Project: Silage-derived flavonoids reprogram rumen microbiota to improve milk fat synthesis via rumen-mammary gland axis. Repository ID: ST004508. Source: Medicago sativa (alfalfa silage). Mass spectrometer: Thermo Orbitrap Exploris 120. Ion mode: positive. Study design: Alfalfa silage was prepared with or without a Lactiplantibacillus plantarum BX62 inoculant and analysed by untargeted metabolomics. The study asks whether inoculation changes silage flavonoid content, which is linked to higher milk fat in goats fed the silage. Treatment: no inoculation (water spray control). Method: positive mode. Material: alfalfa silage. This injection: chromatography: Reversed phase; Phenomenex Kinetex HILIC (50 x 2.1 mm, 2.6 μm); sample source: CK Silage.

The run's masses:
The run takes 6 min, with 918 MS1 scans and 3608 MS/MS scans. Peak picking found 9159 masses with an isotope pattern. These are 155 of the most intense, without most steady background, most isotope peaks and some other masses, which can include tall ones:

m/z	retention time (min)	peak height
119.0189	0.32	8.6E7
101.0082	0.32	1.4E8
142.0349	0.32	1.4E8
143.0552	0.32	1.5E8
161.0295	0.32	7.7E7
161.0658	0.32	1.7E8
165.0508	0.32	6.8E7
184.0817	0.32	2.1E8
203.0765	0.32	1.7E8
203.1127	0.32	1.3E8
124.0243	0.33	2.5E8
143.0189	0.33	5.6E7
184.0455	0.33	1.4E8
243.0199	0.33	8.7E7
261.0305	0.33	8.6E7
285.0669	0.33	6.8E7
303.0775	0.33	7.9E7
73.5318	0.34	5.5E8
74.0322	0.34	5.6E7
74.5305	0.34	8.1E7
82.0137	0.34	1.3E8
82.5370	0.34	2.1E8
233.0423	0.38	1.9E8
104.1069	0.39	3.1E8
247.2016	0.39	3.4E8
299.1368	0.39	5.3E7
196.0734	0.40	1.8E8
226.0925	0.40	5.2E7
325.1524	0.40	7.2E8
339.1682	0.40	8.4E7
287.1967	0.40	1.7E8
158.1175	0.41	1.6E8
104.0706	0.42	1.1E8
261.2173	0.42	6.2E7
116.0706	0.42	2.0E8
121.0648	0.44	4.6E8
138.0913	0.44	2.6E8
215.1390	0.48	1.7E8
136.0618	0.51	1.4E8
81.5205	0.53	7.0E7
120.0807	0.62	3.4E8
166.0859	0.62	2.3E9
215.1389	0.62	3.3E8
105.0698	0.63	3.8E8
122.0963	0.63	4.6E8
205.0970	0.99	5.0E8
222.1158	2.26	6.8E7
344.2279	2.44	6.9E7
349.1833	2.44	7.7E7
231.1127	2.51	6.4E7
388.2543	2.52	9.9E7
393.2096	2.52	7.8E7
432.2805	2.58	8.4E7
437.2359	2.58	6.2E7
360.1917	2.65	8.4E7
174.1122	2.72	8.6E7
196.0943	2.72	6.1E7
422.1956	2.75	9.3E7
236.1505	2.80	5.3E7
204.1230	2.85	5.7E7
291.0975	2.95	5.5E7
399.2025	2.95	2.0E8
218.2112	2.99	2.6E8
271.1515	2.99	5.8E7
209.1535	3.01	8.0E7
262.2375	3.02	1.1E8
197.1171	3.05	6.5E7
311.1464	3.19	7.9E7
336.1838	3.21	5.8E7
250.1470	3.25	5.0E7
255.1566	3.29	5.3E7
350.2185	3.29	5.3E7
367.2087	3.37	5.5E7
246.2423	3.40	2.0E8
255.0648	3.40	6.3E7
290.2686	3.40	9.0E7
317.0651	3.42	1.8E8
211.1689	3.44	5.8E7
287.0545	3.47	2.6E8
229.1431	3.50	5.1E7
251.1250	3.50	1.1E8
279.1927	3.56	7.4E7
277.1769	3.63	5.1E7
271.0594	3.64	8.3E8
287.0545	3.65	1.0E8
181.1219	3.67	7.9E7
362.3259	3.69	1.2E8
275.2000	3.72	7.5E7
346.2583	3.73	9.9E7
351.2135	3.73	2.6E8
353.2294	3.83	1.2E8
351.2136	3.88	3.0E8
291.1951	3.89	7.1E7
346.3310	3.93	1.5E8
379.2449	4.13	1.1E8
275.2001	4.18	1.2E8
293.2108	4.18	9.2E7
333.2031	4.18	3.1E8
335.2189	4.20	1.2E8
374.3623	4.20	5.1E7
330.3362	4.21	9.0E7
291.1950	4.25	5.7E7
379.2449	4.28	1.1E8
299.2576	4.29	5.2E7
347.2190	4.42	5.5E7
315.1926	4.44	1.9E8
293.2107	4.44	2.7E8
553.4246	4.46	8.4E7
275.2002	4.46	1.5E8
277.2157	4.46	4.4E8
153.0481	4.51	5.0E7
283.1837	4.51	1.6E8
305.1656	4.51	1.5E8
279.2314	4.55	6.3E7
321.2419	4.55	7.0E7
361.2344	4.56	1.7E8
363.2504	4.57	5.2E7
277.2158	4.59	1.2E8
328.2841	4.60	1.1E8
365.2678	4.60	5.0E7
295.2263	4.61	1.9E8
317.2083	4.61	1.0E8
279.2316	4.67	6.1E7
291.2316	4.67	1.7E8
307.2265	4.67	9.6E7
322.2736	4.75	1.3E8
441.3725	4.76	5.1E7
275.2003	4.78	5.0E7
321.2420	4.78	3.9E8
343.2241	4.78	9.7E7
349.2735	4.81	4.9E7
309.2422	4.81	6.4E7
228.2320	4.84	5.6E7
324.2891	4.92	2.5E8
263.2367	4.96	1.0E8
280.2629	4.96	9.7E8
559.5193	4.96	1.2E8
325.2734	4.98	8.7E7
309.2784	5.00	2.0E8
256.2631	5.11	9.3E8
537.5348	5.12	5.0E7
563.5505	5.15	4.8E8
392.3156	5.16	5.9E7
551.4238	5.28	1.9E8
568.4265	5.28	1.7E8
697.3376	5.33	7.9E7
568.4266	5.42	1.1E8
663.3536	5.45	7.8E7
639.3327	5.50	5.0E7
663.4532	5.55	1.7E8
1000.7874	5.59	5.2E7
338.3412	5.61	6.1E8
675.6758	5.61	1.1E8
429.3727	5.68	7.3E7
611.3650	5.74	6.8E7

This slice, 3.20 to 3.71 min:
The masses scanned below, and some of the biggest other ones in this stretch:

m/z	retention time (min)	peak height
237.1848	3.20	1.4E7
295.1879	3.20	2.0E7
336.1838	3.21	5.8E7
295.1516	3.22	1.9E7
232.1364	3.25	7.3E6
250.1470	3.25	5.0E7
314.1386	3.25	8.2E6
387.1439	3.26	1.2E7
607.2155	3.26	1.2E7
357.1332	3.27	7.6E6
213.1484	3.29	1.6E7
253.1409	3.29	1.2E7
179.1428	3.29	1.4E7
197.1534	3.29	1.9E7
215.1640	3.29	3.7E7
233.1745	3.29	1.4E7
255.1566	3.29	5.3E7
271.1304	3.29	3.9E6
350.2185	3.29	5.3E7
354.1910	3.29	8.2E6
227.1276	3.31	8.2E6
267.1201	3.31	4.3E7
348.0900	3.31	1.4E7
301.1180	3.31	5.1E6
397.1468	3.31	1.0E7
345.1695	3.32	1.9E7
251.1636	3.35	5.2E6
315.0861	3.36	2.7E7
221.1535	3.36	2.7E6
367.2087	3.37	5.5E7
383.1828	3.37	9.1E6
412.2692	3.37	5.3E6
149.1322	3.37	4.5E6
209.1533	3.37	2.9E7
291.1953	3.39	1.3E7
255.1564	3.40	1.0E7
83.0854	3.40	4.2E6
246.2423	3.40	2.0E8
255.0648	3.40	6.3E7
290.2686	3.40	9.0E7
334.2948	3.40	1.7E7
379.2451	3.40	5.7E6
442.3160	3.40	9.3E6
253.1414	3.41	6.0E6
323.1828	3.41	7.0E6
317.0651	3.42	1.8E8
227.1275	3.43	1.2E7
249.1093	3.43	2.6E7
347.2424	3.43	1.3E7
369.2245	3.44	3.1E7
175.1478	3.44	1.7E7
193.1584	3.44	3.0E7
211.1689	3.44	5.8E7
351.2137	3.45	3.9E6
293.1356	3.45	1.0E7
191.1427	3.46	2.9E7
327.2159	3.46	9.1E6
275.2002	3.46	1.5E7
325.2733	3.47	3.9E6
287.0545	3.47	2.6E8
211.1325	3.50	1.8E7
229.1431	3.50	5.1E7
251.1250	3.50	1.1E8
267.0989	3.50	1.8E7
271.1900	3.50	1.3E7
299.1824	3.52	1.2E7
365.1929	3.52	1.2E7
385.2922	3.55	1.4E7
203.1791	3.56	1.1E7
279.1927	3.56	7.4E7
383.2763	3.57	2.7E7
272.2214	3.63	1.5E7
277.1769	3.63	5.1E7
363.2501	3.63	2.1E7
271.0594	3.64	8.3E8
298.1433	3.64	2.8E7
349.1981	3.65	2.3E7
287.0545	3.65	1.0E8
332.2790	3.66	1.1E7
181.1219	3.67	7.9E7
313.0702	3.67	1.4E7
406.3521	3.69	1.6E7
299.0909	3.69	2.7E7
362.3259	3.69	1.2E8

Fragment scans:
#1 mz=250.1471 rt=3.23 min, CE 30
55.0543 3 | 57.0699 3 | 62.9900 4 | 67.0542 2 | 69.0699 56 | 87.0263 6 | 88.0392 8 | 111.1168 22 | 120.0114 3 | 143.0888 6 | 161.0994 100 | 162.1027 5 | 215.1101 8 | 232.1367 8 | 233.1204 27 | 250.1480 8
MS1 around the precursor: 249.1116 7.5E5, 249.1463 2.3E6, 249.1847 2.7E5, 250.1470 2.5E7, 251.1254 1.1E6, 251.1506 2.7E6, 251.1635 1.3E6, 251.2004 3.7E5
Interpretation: The ion is C11H24NO3S+.
Peak formulas, by exact mass: 62.9900 = CH3OS+; 69.0699 = C5H9+; 87.0263 = C4H7S+; 88.0392 = C3H6NO2+; 111.1168 = C8H15+; 143.0888 = C8H15S+; 161.0994 = C8H17OS+ (C3H7NO2 lost); 215.1101 = C11H19O2S+ (H2O + NH3 lost); 232.1367 = C11H22NO2S+ (H2O lost); 233.1204 = C11H21O3S+ (NH3 lost); 250.1480 = C11H24NO3S+ (precursor)

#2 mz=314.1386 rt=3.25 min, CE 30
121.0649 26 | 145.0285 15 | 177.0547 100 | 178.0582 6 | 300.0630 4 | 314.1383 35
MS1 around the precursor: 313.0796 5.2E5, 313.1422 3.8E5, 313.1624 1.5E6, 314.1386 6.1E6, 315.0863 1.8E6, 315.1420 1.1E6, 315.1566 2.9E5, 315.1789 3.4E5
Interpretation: feruloyltyramine, C18H19NO4, [M+H]+, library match (level 2). SMILES COc1cc(C=CC(O)=NCCc2ccc(O)cc2)ccc1O.
Peak formulas, by exact mass: 121.0649 = C8H9O+ (piece *CCc1ccc(O)cc1); 145.0285 = C9H5O2+; 177.0547 = C10H9O3+; 314.1383 = C18H20NO4+ (precursor)

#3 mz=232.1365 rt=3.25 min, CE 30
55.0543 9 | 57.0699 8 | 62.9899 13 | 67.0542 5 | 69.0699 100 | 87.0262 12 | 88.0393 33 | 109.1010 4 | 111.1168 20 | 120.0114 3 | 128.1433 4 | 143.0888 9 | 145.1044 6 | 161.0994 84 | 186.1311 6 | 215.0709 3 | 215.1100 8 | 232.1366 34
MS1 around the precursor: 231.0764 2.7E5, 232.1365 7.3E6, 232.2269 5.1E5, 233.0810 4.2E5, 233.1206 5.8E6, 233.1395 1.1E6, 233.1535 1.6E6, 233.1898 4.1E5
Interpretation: The ion is C11H22NO2S+.
Structure candidates, most likely first: CCCCCCC(O)CSCC(N)C(=O)O as [M+H-H2O]+ (in silico) (7%); 2-heptyl-1,3-thiazolidine-4-carboxylic acid, CCCCCCCC1NC(C(=O)O)CS1 as [M+H]+ (6%); none of these (87%)
Peak formulas, by exact mass: 55.0543 = C4H7+; 57.0699 = C4H9+; 62.9899 = CH3OS+; 67.0542 = C5H7+; 69.0699 = C5H9+; 87.0262 = C4H7S+; 88.0393 = C3H6NO2+; 111.1168 = C8H15+; 143.0888 = C8H15S+ (C3H7NO2 lost); 145.1044 = C8H17S+ (C3H5NO2 lost); 161.0994 = C8H17OS+ (C3H5NO lost); 186.1311 = C10H20NS+ (CH2O2 lost); 215.1100 = C11H19O2S+ (NH3 lost); 232.1366 = C11H22NO2S+ (precursor)

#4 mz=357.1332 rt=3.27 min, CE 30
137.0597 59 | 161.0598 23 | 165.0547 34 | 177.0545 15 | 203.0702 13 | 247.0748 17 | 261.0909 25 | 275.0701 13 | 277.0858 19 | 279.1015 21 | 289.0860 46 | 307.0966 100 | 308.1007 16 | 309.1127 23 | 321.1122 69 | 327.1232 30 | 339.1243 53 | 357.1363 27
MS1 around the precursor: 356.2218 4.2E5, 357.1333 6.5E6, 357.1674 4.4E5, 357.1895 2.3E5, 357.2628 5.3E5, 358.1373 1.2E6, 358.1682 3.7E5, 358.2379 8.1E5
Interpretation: The ion is best explained as C20H21O6+.
Peak formulas, by exact mass: 137.0597 = C8H9O2+; 161.0598 = C10H9O2+; 165.0547 = C9H9O3+; 177.0545 = C10H9O3+; 203.0702 = C12H11O3+; 247.0748 = C17H11O2+; 261.0909 = C18H13O2+; 275.0701 = C18H11O3+; 277.0858 = C18H13O3+; 279.1015 = C18H15O3+ (C2H6O3 lost); 289.0860 = C19H13O3+; 307.0966 = C19H15O4+; 309.1127 = C19H17O4+ (CH4O2 lost); 321.1122 = C20H17O4+ (2 H2O lost); 327.1232 = C19H19O5+ (CH2O lost); 339.1243 = C20H19O5+ (H2O lost); 357.1363 = C20H21O6+ (precursor)

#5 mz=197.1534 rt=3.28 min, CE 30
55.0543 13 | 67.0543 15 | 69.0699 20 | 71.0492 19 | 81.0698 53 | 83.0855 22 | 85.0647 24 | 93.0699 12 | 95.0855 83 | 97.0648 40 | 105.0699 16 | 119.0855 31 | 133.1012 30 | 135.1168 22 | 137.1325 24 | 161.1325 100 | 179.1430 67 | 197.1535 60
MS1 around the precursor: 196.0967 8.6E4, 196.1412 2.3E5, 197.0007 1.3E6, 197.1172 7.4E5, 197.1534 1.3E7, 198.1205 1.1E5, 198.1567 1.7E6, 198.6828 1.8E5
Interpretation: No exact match. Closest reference: 12-Hydroxy lauric acid, O=C(O)CCCCCCCCCCCO ([M+H-H2O]+ 199.1693), shifted by -2.0157 (-H2). 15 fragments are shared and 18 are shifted. Ion formula C12H21O2+. The formula is firmer than the structure.
Peak formulas, by exact mass: 55.0543 = C4H7+; 67.0543 = C5H7+; 69.0699 = C5H9+; 71.0492 = C4H7O+; 81.0698 = C6H9+; 83.0855 = C6H11+; 85.0647 = C5H9O+; 93.0699 = C7H9+; 95.0855 = C7H11+; 97.0648 = C6H9O+; 105.0699 = C8H9+; 119.0855 = C9H11+; 133.1012 = C10H13+; 135.1168 = C10H15+ (C2H6O2 lost); 137.1325 = C10H17+ (C2H4O2 lost); 161.1325 = C12H17+ (2 H2O lost); 179.1430 = C12H19O+ (H2O lost); 197.1535 = C12H21O2+ (precursor)

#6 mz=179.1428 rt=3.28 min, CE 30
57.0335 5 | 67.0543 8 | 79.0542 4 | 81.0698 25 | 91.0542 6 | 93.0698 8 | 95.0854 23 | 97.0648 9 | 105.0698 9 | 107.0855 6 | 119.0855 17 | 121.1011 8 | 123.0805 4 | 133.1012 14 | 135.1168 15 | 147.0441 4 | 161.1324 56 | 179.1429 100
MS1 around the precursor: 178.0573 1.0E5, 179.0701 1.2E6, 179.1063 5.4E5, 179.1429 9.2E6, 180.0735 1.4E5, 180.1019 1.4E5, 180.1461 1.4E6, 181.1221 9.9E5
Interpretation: Appears at about the same time as scan 5, which has this ion among its fragments, so it may be a piece broken off in the ion source. From this scan alone: Level 3: related to the [M+H-2H2O]+ ion of 10-Hydroxydecanoic acid, O=C(O)CCCCCCCCCO, with +C2H2 (+26.0157 Da). 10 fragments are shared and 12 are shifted. Ion formula C12H19O+. Likely change: C2H2 more (two carbons and a double bond). The scaffold is a hypothesis.
Peak formulas, by exact mass: 57.0335 = C3H5O+; 67.0543 = C5H7+; 79.0542 = C6H7+; 81.0698 = C6H9+ (C6H10O lost); 91.0542 = C7H7+ (C5H12O lost); 93.0698 = C7H9+ (C5H10O lost); 95.0854 = C7H11+ (C5H8O lost); 97.0648 = C6H9O+ (C6H10 lost); 105.0698 = C8H9+ (C4H10O lost); 107.0855 = C8H11+ (C4H8O lost); 119.0855 = C9H11+ (C3H8O lost); 121.1011 = C9H13+ (C3H6O lost); 123.0805 = C8H11O+ (C4H8 lost); 133.1012 = C10H13+ (C2H6O lost); 135.1168 = C10H15+ (C2H4O lost); 161.1324 = C12H17+ (H2O lost); 179.1429 = C12H19O+ (precursor)

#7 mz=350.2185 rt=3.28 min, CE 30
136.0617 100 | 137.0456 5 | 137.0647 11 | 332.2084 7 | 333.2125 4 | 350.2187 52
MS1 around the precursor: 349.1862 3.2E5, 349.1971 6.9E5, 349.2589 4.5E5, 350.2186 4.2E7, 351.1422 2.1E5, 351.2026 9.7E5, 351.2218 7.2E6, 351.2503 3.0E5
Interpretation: Best ion formula, uncertain: C17H28N5O3+.
Peak formulas, by exact mass: 136.0617 = C5H6N5+; 137.0456 = C5H5N4O+; 332.2084 = C17H26N5O2+ (H2O lost); 350.2187 = C17H28N5O3+ (precursor)

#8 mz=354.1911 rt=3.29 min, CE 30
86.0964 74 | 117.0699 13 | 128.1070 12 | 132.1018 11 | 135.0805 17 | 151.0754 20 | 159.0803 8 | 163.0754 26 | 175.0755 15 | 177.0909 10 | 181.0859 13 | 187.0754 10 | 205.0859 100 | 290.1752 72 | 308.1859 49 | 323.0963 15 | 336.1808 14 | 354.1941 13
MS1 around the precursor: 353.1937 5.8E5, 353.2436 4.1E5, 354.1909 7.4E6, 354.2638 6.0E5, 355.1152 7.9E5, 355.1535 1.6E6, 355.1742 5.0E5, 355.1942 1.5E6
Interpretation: C18H28NO6+; most likely C18H27NO6 as [M+H]+. No structure assigned. Likely class: Carboxylic acids and derivatives.
Structure candidates for C18H27NO6 [M+H]+, most likely first: CCC(C)C(NC(=O)CC1CCC(=O)C1CC=CCC(=O)O)C(=O)O (47%); none of these (53%)
Peak formulas, by exact mass: 86.0964 = C5H12N+; 117.0699 = C9H9+; 128.1070 = C7H14NO+; 132.1018 = C6H14NO2+; 135.0805 = C9H11O+; 151.0754 = C9H11O2+; 159.0803 = C11H11O+; 163.0754 = C10H11O2+; 175.0755 = C11H11O2+; 177.0909 = C11H13O2+; 181.0859 = C10H13O3+; 187.0754 = C12H11O2+; 205.0859 = C12H13O3+; 290.1752 = C17H24NO3+ (CH2O2 + H2O lost); 308.1859 = C17H26NO4+ (CH2O2 lost); 336.1808 = C18H26NO5+ (H2O lost); 354.1941 = C18H28NO6+ (precursor)

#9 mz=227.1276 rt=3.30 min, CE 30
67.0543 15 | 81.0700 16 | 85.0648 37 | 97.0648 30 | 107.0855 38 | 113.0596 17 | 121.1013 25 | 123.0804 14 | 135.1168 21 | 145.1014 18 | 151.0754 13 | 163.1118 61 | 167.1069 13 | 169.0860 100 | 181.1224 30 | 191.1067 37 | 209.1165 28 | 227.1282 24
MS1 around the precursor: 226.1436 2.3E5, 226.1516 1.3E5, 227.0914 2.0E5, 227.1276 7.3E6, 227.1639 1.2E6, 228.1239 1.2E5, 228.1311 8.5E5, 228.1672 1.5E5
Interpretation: C12H19O4+; most likely C12H18O4 as [M+H]+. No structure assigned.
Peak formulas, by exact mass: 67.0543 = C5H7+; 81.0700 = C6H9+; 85.0648 = C5H9O+; 97.0648 = C6H9O+; 107.0855 = C8H11+; 113.0596 = C6H9O2+; 121.1013 = C9H13+; 123.0804 = C8H11O+; 135.1168 = C10H15+ (C2H4O4 lost); 145.1014 = C11H13+; 151.0754 = C9H11O2+ (C3H8O2 lost); 163.1118 = C11H15O+ (CH2O2 + H2O lost); 167.1069 = C10H15O2+ (C2H4O2 lost); 169.0860 = C9H13O3+ (C3H6O lost); 181.1224 = C11H17O2+ (CH2O2 lost); 191.1067 = C12H15O2+ (2 H2O lost); 209.1165 = C12H17O3+ (H2O lost); 227.1282 = C12H19O4+ (precursor)

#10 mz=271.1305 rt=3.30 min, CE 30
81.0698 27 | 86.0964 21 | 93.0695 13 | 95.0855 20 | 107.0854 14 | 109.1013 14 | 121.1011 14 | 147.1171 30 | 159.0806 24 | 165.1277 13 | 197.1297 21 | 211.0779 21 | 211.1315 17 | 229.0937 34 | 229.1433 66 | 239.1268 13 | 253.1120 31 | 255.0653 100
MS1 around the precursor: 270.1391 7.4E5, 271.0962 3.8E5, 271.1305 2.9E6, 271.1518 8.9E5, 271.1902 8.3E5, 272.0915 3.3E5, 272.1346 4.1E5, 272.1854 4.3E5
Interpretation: By mass alone: 165.1277 C11H17O+, 147.1171 C11H15+, 121.1011 C9H13+, 109.1013 C8H13+, 107.0854 C8H11+, 95.0855 C7H11+, 93.0695 C7H9+, 86.0964 C5H12N+, 81.0698 C6H9+. Often a marker: 86.0964 (leucine or isoleucine immonium); isomers are possible. The spectrum may be mixed.

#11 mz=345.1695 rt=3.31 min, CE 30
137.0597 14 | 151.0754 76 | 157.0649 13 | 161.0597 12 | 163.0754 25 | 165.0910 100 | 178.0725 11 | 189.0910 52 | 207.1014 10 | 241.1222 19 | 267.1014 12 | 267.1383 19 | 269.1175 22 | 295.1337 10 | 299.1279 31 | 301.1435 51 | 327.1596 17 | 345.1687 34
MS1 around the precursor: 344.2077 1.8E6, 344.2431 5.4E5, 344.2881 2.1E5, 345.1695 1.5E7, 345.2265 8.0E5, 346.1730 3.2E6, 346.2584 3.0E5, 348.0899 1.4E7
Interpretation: The ion is C20H25O5+.
Peak formulas, by exact mass: 137.0597 = C8H9O2+; 151.0754 = C9H11O2+; 157.0649 = C11H9O+; 161.0597 = C10H9O2+; 163.0754 = C10H11O2+; 165.0910 = C10H13O2+; 189.0910 = C12H13O2+; 207.1014 = C12H15O3+; 241.1222 = C16H17O2+; 267.1014 = C17H15O3+; 267.1383 = C18H19O2+ (C2H6O3 lost); 269.1175 = C17H17O3+ (C3H8O2 lost); 295.1337 = C19H19O3+; 299.1279 = C18H19O4+ (C2H6O lost); 301.1435 = C18H21O4+ (C2H4O lost); 327.1596 = C20H23O4+ (H2O lost); 345.1687 = C20H25O5+ (precursor)

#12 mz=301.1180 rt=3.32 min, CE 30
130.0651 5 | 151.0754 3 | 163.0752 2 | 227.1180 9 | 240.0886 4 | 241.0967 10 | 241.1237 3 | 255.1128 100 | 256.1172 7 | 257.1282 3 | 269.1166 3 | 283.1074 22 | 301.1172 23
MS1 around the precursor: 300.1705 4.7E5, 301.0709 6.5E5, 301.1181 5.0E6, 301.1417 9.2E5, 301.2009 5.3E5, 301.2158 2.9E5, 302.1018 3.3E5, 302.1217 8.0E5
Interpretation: C16H17N2O4+; most likely C16H16N2O4 as [M+H]+. No structure assigned.
Structure candidates for C16H16N2O4 [M+H]+, most likely first: C=CC1=C(C)C(=CC2=C(C)C(=CCC(=O)O)C(=O)N2)NC1=O (in silico) (5%); C=CC1=C(C)C(=O)NC1=CC1=C(C)C(=CCC(=O)O)C(=O)N1 (in silico) (5%); none of these (90%)
Peak formulas, by exact mass: 130.0651 = C9H8N+; 227.1180 = C14H15N2O+ (C2H2O3 lost); 241.0967 = C14H13N2O2+ (C2H4O2 lost); 255.1128 = C15H15N2O2+ (CH2O2 lost); 283.1074 = C16H15N2O3+ (H2O lost); 301.1172 = C16H17N2O4+ (precursor)

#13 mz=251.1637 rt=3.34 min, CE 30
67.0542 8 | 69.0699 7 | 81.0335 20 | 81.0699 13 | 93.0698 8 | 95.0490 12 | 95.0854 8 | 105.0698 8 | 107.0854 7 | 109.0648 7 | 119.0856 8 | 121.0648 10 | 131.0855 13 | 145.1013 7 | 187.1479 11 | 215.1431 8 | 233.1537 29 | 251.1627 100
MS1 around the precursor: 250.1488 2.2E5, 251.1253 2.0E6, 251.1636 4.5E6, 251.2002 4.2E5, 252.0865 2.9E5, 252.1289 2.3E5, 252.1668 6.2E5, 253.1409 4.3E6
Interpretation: [M+H]+ of C15H22O3; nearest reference O=C(O)C(=C)C1CCC2(C)CCCC(=C)C2C1O, or a close isomer.
Peak formulas, by exact mass: 81.0335 = C5H5O+; 81.0699 = C6H9+; 93.0698 = C7H9+; 95.0490 = C6H7O+; 95.0854 = C7H11+; 105.0698 = C8H9+; 107.0854 = C8H11+; 119.0856 = C9H11+; 131.0855 = C10H11+; 145.1013 = C11H13+; 187.1479 = C14H19+ (CH2O2 + H2O lost); 215.1431 = C15H19O+ (2 H2O lost); 233.1537 = C15H21O2+ (H2O lost); 251.1627 = C15H23O3+ (precursor)

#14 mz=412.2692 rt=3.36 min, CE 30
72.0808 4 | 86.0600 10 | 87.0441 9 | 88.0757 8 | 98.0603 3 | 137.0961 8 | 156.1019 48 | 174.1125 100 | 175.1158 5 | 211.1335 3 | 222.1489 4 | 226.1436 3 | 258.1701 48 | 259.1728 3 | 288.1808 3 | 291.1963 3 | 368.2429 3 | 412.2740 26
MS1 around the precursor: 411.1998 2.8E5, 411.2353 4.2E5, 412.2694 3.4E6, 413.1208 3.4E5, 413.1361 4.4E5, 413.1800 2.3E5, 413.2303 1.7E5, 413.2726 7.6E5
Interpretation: Formula C22H37NO6 ([M+H]+), rings plus double bonds: 5. No structure assigned.
Peak formulas, by exact mass: 86.0600 = C4H8NO+; 87.0441 = C4H7O2+; 88.0757 = C4H10NO+; 137.0961 = C9H13O+; 156.1019 = C8H14NO2+; 174.1125 = C8H16NO3+; 222.1489 = C13H20NO2+; 258.1701 = C13H24NO4+; 412.2740 = C22H38NO6+ (precursor)

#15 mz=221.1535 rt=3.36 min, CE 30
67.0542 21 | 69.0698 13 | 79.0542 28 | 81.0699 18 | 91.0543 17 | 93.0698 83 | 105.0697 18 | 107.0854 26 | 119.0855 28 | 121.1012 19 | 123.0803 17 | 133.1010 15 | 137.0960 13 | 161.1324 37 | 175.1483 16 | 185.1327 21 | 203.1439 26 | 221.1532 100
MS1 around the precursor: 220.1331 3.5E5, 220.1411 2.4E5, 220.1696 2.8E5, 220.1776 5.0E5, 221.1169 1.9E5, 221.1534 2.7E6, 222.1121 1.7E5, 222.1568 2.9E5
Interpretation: The ion is C14H21O2+.
Peak formulas, by exact mass: 67.0542 = C5H7+; 69.0698 = C5H9+; 79.0542 = C6H7+; 81.0699 = C6H9+; 91.0543 = C7H7+; 93.0698 = C7H9+; 105.0697 = C8H9+; 107.0854 = C8H11+; 119.0855 = C9H11+; 121.1012 = C9H13+; 123.0803 = C8H11O+ (C6H10O lost); 133.1010 = C10H13+ (C4H8O2 lost); 137.0960 = C9H13O+ (C5H8O lost); 161.1324 = C12H17+ (C2H4O2 lost); 175.1483 = C13H19+ (CH2O2 lost); 185.1327 = C14H17+ (2 H2O lost); 203.1439 = C14H19O+ (H2O lost); 221.1532 = C14H21O2+ (precursor)

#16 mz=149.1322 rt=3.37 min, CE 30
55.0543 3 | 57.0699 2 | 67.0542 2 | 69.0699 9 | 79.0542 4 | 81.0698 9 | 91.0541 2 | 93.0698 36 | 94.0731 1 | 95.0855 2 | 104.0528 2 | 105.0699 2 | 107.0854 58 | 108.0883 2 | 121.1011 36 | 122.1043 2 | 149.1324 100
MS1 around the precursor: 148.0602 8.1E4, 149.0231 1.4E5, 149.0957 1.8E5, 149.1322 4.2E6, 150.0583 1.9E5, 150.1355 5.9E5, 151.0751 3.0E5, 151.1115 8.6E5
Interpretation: The ion is C11H17+.
Peak formulas, by exact mass: 55.0543 = C4H7+ (C7H10 lost); 69.0699 = C5H9+ (C6H8 lost); 79.0542 = C6H7+ (C5H10 lost); 81.0698 = C6H9+ (C5H8 lost); 93.0698 = C7H9+ (C4H8 lost); 105.0699 = C8H9+ (C3H8 lost); 107.0854 = C8H11+ (C3H6 lost); 121.1011 = C9H13+ (C2H4 lost); 149.1324 = C11H17+ (precursor)

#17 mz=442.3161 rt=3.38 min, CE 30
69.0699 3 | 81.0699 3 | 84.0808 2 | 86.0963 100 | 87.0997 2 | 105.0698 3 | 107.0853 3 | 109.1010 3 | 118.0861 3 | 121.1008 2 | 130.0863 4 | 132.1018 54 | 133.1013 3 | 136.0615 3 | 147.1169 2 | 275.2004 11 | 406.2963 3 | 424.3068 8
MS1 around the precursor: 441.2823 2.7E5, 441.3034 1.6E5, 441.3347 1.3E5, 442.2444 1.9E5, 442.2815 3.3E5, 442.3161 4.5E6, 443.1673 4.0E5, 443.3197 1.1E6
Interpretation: C24H44NO6+; most likely C24H43NO6 as [M+H]+. No structure assigned. Likely class: Carboxylic acids and derivatives.
Peak formulas, by exact mass: 86.0963 = C5H12N+; 132.1018 = C6H14NO2+; 424.3068 = C24H42NO5+ (H2O lost)

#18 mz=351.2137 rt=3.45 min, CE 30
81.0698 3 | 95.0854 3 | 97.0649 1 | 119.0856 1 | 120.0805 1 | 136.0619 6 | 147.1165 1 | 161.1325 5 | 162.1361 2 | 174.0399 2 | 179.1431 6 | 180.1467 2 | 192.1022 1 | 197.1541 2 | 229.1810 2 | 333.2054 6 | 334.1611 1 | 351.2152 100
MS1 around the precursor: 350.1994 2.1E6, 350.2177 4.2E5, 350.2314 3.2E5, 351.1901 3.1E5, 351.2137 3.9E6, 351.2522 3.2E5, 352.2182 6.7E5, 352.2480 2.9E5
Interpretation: By mass alone: 161.1325 C12H17+, 147.1165 C11H15+, 136.0619 C5H6N5+, 120.0805 C8H10N+, 119.0856 C9H11+, 97.0649 C6H9O+, 95.0854 C7H11+, 81.0698 C6H9+. Often a marker: 136.0619 (protonated adenine), 120.0805 (phenylalanine immonium); isomers are possible.

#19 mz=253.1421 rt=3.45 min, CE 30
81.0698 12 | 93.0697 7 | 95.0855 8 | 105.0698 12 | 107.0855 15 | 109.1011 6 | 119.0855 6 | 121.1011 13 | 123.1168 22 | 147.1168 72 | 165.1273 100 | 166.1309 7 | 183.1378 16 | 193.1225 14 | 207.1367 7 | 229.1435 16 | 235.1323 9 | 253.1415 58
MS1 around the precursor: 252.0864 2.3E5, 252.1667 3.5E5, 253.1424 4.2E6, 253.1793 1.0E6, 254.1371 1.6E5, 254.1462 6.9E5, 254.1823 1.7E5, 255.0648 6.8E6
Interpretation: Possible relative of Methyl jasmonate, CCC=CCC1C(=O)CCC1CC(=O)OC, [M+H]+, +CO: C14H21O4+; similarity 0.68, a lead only. Neutral losses: C5H8O4 to 121.1011, C6H10O4 to 107.0855. By mass alone: 165.1273 C11H17O+, 147.1168 C11H15+, 123.1168 C9H15+, 121.1011 C9H13+, 119.0855 C9H11+, 109.1011 C8H13+, 107.0855 C8H11+, 105.0698 C8H9+, 95.0855 C7H11+, 93.0697 C7H9+, 81.0698 C6H9+.

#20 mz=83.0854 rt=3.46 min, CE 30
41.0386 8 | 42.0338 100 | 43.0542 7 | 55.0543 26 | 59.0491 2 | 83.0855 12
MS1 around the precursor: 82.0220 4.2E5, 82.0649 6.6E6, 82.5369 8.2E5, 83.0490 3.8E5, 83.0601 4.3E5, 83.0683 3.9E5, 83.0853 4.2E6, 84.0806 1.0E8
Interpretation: The ion is C6H11+. Some main peaks are unassigned, so the spectrum may be mixed.

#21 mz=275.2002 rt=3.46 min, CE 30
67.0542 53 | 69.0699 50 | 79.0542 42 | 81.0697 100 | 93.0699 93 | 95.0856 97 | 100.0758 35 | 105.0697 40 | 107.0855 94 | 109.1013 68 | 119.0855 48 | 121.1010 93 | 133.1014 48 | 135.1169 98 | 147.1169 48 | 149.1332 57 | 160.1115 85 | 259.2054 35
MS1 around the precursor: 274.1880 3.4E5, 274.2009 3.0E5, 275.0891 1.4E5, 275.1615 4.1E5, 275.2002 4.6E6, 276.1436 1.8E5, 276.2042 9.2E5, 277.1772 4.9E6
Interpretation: By mass alone: 149.1332 C11H17+, 147.1169 C11H15+, 135.1169 C10H15+, 133.1014 C10H13+, 121.1010 C9H13+, 119.0855 C9H11+, 109.1013 C8H13+, 107.0855 C8H11+, 105.0697 C8H9+, 95.0856 C7H11+, 93.0699 C7H9+, 81.0697 C6H9+, 79.0542 C6H7+, 69.0699 C5H9+, 67.0542 C5H7+.

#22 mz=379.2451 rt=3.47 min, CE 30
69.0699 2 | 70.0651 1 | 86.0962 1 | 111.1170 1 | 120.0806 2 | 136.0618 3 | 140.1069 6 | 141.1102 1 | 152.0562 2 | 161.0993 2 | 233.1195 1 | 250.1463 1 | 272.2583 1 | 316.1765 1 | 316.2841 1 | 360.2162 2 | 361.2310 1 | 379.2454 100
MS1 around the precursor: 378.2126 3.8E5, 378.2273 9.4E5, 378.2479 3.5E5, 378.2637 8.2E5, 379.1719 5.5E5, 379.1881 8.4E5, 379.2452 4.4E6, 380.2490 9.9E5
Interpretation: By mass alone: 140.1069 C8H14NO+, 136.0618 C5H6N5+, 120.0806 C8H10N+, 111.1170 C8H15+, 86.0962 C5H12N+, 70.0651 C4H8N+, 69.0699 C5H9+. Often a marker: 136.0618 (protonated adenine), 120.0806 (phenylalanine immonium), 86.0962 (leucine or isoleucine immonium); isomers are possible.

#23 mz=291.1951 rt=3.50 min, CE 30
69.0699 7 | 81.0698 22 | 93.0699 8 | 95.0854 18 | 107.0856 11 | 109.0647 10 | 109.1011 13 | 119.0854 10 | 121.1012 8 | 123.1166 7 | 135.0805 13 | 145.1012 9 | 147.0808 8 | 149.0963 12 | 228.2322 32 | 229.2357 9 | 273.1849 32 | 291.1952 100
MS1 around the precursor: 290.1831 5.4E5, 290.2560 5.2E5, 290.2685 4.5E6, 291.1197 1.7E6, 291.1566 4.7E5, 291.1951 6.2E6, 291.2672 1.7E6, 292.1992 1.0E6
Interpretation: The ion is C18H27O3+.
Peak formulas, by exact mass: 69.0699 = C5H9+; 81.0698 = C6H9+; 93.0699 = C7H9+; 95.0854 = C7H11+; 107.0856 = C8H11+; 109.0647 = C7H9O+; 109.1011 = C8H13+; 119.0854 = C9H11+; 121.1012 = C9H13+; 123.1166 = C9H15+; 135.0805 = C9H11O+; 145.1012 = C11H13+; 147.0808 = C10H11O+; 149.0963 = C10H13O+; 273.1849 = C18H25O2+ (H2O lost); 291.1952 = C18H27O3+ (precursor)

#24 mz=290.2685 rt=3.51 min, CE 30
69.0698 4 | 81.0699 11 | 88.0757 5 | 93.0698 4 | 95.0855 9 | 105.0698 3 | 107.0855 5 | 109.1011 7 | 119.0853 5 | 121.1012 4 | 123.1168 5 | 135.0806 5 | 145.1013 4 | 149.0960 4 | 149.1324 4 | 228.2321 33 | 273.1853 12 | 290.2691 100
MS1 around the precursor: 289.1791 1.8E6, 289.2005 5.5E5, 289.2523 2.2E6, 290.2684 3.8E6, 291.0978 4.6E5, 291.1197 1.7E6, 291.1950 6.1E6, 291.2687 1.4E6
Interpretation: C16H36NO3+; most likely C16H35NO3 as [M+H]+. No structure assigned.
Structure candidates for C16H35NO3 [M+H]+, most likely first: 2-[decyl-[2-(2-hydroxyethoxy)ethyl]amino]ethanol, CCCCCCCCCCN(CCO)CCOCCO (49%); none of these (51%)
Peak formulas, by exact mass: 69.0698 = C5H9+; 81.0699 = C6H9+; 88.0757 = C4H10NO+; 93.0698 = C7H9+; 95.0855 = C7H11+; 105.0698 = C8H9+; 107.0855 = C8H11+; 109.1011 = C8H13+; 119.0853 = C9H11+; 121.1012 = C9H13+; 123.1168 = C9H15+; 149.1324 = C11H17+; 228.2321 = C14H30NO+ (C2H6O2 lost); 290.2691 = C16H36NO3+ (precursor)

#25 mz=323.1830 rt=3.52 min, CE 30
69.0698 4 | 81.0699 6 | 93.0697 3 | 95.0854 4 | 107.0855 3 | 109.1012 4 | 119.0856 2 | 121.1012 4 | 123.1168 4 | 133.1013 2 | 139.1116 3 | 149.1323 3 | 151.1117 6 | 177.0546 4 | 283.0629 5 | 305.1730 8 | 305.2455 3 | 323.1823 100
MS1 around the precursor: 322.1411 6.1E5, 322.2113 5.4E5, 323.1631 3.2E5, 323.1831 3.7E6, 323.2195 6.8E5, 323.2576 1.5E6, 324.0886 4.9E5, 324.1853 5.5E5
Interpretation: Neutral losses: H2O to 305.1730. By mass alone: 151.1117 C10H15O+, 149.1323 C11H17+, 139.1116 C9H15O+, 133.1013 C10H13+, 123.1168 C9H15+, 121.1012 C9H13+, 119.0856 C9H11+, 109.1012 C8H13+, 107.0855 C8H11+, 95.0854 C7H11+, 93.0697 C7H9+, 81.0699 C6H9+, 69.0698 C5H9+.

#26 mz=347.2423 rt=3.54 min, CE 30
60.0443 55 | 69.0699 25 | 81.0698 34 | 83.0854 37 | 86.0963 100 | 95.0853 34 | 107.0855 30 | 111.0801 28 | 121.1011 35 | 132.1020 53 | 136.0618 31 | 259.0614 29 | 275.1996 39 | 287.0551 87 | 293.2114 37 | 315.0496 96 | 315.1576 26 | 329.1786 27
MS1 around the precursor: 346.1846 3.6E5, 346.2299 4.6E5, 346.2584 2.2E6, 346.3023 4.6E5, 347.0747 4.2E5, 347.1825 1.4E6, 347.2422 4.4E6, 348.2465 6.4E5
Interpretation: Neutral losses: 3 H2O to 293.2114. By mass alone: 136.0618 C5H6N5+, 132.1020 C6H14NO2+, 121.1011 C9H13+, 107.0855 C8H11+, 95.0853 C7H11+, 86.0963 C5H12N+, 83.0854 C6H11+, 81.0698 C6H9+, 69.0699 C5H9+, 60.0443 C2H6NO+. Often a marker: 136.0618 (protonated adenine), 86.0963 (leucine or isoleucine immonium); isomers are possible.

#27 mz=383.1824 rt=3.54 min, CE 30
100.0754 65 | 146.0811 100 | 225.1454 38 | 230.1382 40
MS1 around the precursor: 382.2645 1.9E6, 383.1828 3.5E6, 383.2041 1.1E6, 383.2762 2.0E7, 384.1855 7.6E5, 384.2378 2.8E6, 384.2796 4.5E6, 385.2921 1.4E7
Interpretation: The ion is C18H32KO6+. This ion alone may not settle the call. The spectrum may be mixed.

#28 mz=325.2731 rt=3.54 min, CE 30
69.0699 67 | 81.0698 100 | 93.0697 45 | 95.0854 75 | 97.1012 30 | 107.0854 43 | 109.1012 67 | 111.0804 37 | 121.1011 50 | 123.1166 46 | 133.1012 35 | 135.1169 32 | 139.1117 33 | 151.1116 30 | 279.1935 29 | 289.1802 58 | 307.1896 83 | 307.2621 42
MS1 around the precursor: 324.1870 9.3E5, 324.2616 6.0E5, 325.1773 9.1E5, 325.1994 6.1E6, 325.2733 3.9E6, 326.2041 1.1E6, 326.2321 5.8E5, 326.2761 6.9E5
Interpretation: Neutral losses: H2O to 307.2621. By mass alone: 151.1116 C10H15O+, 139.1117 C9H15O+, 135.1169 C10H15+, 123.1166 C9H15+, 121.1011 C9H13+, 111.0804 C7H11O+, 109.1012 C8H13+, 107.0854 C8H11+, 97.1012 C7H13+, 95.0854 C7H11+, 93.0697 C7H9+, 81.0698 C6H9+, 69.0699 C5H9+. The spectrum may be mixed.

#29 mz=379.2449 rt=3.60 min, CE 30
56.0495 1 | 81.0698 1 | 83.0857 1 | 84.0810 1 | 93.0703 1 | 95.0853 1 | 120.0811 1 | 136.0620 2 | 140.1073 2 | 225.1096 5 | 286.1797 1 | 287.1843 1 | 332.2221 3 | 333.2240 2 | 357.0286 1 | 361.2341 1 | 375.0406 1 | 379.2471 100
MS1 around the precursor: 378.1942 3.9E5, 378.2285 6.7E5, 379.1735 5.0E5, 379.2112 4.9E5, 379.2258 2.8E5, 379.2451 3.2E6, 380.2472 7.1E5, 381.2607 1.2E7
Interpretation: Neutral losses: H2O to 361.2341. By mass alone: 140.1073 C8H14NO+, 136.0620 C5H6N5+, 120.0811 C8H10N+, 95.0853 C7H11+, 93.0703 C7H9+, 84.0810 C5H10N+, 83.0857 C6H11+, 81.0698 C6H9+, 56.0495 C3H6N+. Often a marker: 136.0620 (protonated adenine), 120.0811 (phenylalanine immonium), 84.0810 (lysine or pipecolate immonium); isomers are possible.

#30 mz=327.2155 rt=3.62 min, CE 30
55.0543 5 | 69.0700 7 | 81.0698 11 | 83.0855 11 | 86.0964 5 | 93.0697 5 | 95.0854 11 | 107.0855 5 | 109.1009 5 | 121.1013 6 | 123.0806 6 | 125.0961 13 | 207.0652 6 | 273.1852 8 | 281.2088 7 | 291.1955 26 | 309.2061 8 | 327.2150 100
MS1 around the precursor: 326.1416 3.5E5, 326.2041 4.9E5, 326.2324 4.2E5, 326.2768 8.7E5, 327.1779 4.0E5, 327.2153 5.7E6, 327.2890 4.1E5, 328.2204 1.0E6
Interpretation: Neutral losses: H2O to 309.2061, 2 H2O to 291.1955, 3 H2O to 273.1852. By mass alone: 125.0961 C8H13O+, 123.0806 C8H11O+, 121.1013 C9H13+, 109.1009 C8H13+, 107.0855 C8H11+, 95.0854 C7H11+, 93.0697 C7H9+, 86.0964 C5H12N+, 83.0855 C6H11+, 81.0698 C6H9+, 69.0700 C5H9+, 55.0543 C4H7+. Often a marker: 86.0964 (leucine or isoleucine immonium); isomers are possible.

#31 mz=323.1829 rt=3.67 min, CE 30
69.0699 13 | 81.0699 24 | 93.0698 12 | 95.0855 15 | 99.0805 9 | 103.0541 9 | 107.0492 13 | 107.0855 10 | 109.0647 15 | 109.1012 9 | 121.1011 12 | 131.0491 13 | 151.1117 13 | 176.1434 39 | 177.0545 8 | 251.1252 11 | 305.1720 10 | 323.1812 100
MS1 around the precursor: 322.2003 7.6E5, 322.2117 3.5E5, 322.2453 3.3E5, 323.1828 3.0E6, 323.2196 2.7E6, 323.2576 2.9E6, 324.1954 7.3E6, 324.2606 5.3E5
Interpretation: By mass alone: 151.1117 C10H15O+, 121.1011 C9H13+, 109.1012 C8H13+, 109.0647 C7H9O+, 107.0855 C8H11+, 107.0492 C7H7O+, 103.0541 C8H7+, 99.0805 C6H11O+, 95.0855 C7H11+, 93.0698 C7H9+, 81.0699 C6H9+, 69.0699 C5H9+. The spectrum may be mixed.

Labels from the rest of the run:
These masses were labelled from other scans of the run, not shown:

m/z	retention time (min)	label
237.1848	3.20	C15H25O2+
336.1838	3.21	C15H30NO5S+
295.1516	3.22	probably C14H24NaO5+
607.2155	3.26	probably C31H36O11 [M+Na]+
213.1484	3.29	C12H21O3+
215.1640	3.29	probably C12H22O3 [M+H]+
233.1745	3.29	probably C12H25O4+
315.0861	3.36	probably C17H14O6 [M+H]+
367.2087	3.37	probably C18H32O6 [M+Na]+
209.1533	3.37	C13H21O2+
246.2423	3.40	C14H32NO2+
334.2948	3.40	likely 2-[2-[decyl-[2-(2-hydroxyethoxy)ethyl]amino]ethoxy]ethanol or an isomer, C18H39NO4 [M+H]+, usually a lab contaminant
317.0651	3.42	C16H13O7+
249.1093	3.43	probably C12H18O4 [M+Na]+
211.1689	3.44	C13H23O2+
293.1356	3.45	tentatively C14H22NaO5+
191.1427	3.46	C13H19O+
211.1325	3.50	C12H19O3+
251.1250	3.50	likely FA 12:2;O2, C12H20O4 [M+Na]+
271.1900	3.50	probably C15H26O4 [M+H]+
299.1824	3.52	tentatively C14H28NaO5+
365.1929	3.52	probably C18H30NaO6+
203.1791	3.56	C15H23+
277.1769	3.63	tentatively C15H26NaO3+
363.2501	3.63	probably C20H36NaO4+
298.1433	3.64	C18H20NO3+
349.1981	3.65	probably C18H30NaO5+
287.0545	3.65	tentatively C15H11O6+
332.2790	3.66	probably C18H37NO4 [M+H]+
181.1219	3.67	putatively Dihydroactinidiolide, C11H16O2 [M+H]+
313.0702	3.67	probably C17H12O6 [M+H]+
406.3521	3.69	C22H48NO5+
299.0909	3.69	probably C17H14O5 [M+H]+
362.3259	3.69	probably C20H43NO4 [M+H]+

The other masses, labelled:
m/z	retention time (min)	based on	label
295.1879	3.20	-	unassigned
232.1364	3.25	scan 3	C11H22NO2S+
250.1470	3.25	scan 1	C11H24NO3S+
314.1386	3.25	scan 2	putatively feruloyltyramine, C18H19NO4 [M+H]+
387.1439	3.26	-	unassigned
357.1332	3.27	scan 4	C20H21O6+
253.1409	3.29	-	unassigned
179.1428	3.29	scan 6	C12H19O+
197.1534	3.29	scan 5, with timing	probably [M+H-2H2O]+ of the molecule that gives 233.1745 (C12H24O4)
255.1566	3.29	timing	probably [M+Na]+ of the molecule that gives 233.1745 (C12H24O4)
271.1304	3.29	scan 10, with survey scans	probably an isotope peak of 269.1357
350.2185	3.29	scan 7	tentatively C17H28N5O3+
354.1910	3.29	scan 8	probably C18H27NO6 [M+H]+
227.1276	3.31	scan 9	probably C12H18O4 [M+H]+
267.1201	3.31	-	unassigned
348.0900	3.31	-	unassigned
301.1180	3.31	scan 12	probably C16H16N2O4 [M+H]+
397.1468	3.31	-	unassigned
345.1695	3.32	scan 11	C20H25O5+
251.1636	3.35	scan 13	tentatively C=C(C(=O)O)C1CCC2(C)CCCC(=C)C2C1O or an isomer, C15H22O3 [M+H]+
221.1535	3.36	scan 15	C14H21O2+
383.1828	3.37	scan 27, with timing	probably [M+K]+ of the molecule that gives 367.2087 (C18H32O6)
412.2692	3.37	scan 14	probably C22H37NO6 [M+H]+
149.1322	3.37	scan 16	C11H17+
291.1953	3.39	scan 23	C18H27O3+
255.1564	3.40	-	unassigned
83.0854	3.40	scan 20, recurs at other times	probably C6H11+ (the spectrum may be mixed) (perhaps background, or a peak's tail)
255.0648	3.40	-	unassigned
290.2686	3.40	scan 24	probably C16H35NO3 [M+H]+
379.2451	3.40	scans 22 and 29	unassigned
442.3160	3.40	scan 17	probably C24H43NO6 [M+H]+
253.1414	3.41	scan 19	unassigned
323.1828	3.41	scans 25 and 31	unassigned
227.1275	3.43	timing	probably [M+H]+ of the molecule that gives 249.1093 (C12H18O4)
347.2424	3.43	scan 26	unassigned
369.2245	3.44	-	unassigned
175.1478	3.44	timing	probably [M+H-2H2O]+ of the molecule that gives 211.1689 (C13H22O2)
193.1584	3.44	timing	probably [M+H-H2O]+ of the molecule that gives 211.1689 (C13H22O2)
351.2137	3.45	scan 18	unassigned
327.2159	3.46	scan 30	unassigned
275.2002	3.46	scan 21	unassigned
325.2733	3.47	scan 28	unassigned
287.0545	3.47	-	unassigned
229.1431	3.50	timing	probably [M+H]+ of the molecule that gives 251.1250 (likely FA 12:2;O2)
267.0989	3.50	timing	probably [M+K]+ of the molecule that gives 251.1250 (likely FA 12:2;O2)
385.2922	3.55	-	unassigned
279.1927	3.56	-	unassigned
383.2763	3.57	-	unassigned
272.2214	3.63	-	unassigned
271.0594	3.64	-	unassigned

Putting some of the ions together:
- At 3.29 min, 3 masses probably come from one molecule, C12H24O4: 233.1745 [M+H]+, 255.1566 [M+Na]+ and 197.1534 [M+H-2H2O]+.
- At 3.37 min, 2 masses probably come from one molecule, C18H32O6: 367.2087 [M+Na]+ and 383.1828 [M+K]+.
- At 3.43 min, 2 masses probably come from one molecule, C12H18O4: 249.1093 [M+Na]+ and 227.1275 [M+H]+.
- At 3.44 min, 3 masses probably come from one molecule, C13H22O2: 211.1689 [M+H]+, 193.1584 [M+H-H2O]+ and 175.1478 [M+H-2H2O]+.
- At 3.50 min, 3 masses probably come from one molecule, likely FA 12:2;O2 (C12H20O4): 251.1250 [M+Na]+, 229.1431 [M+H]+ and 267.0989 [M+K]+.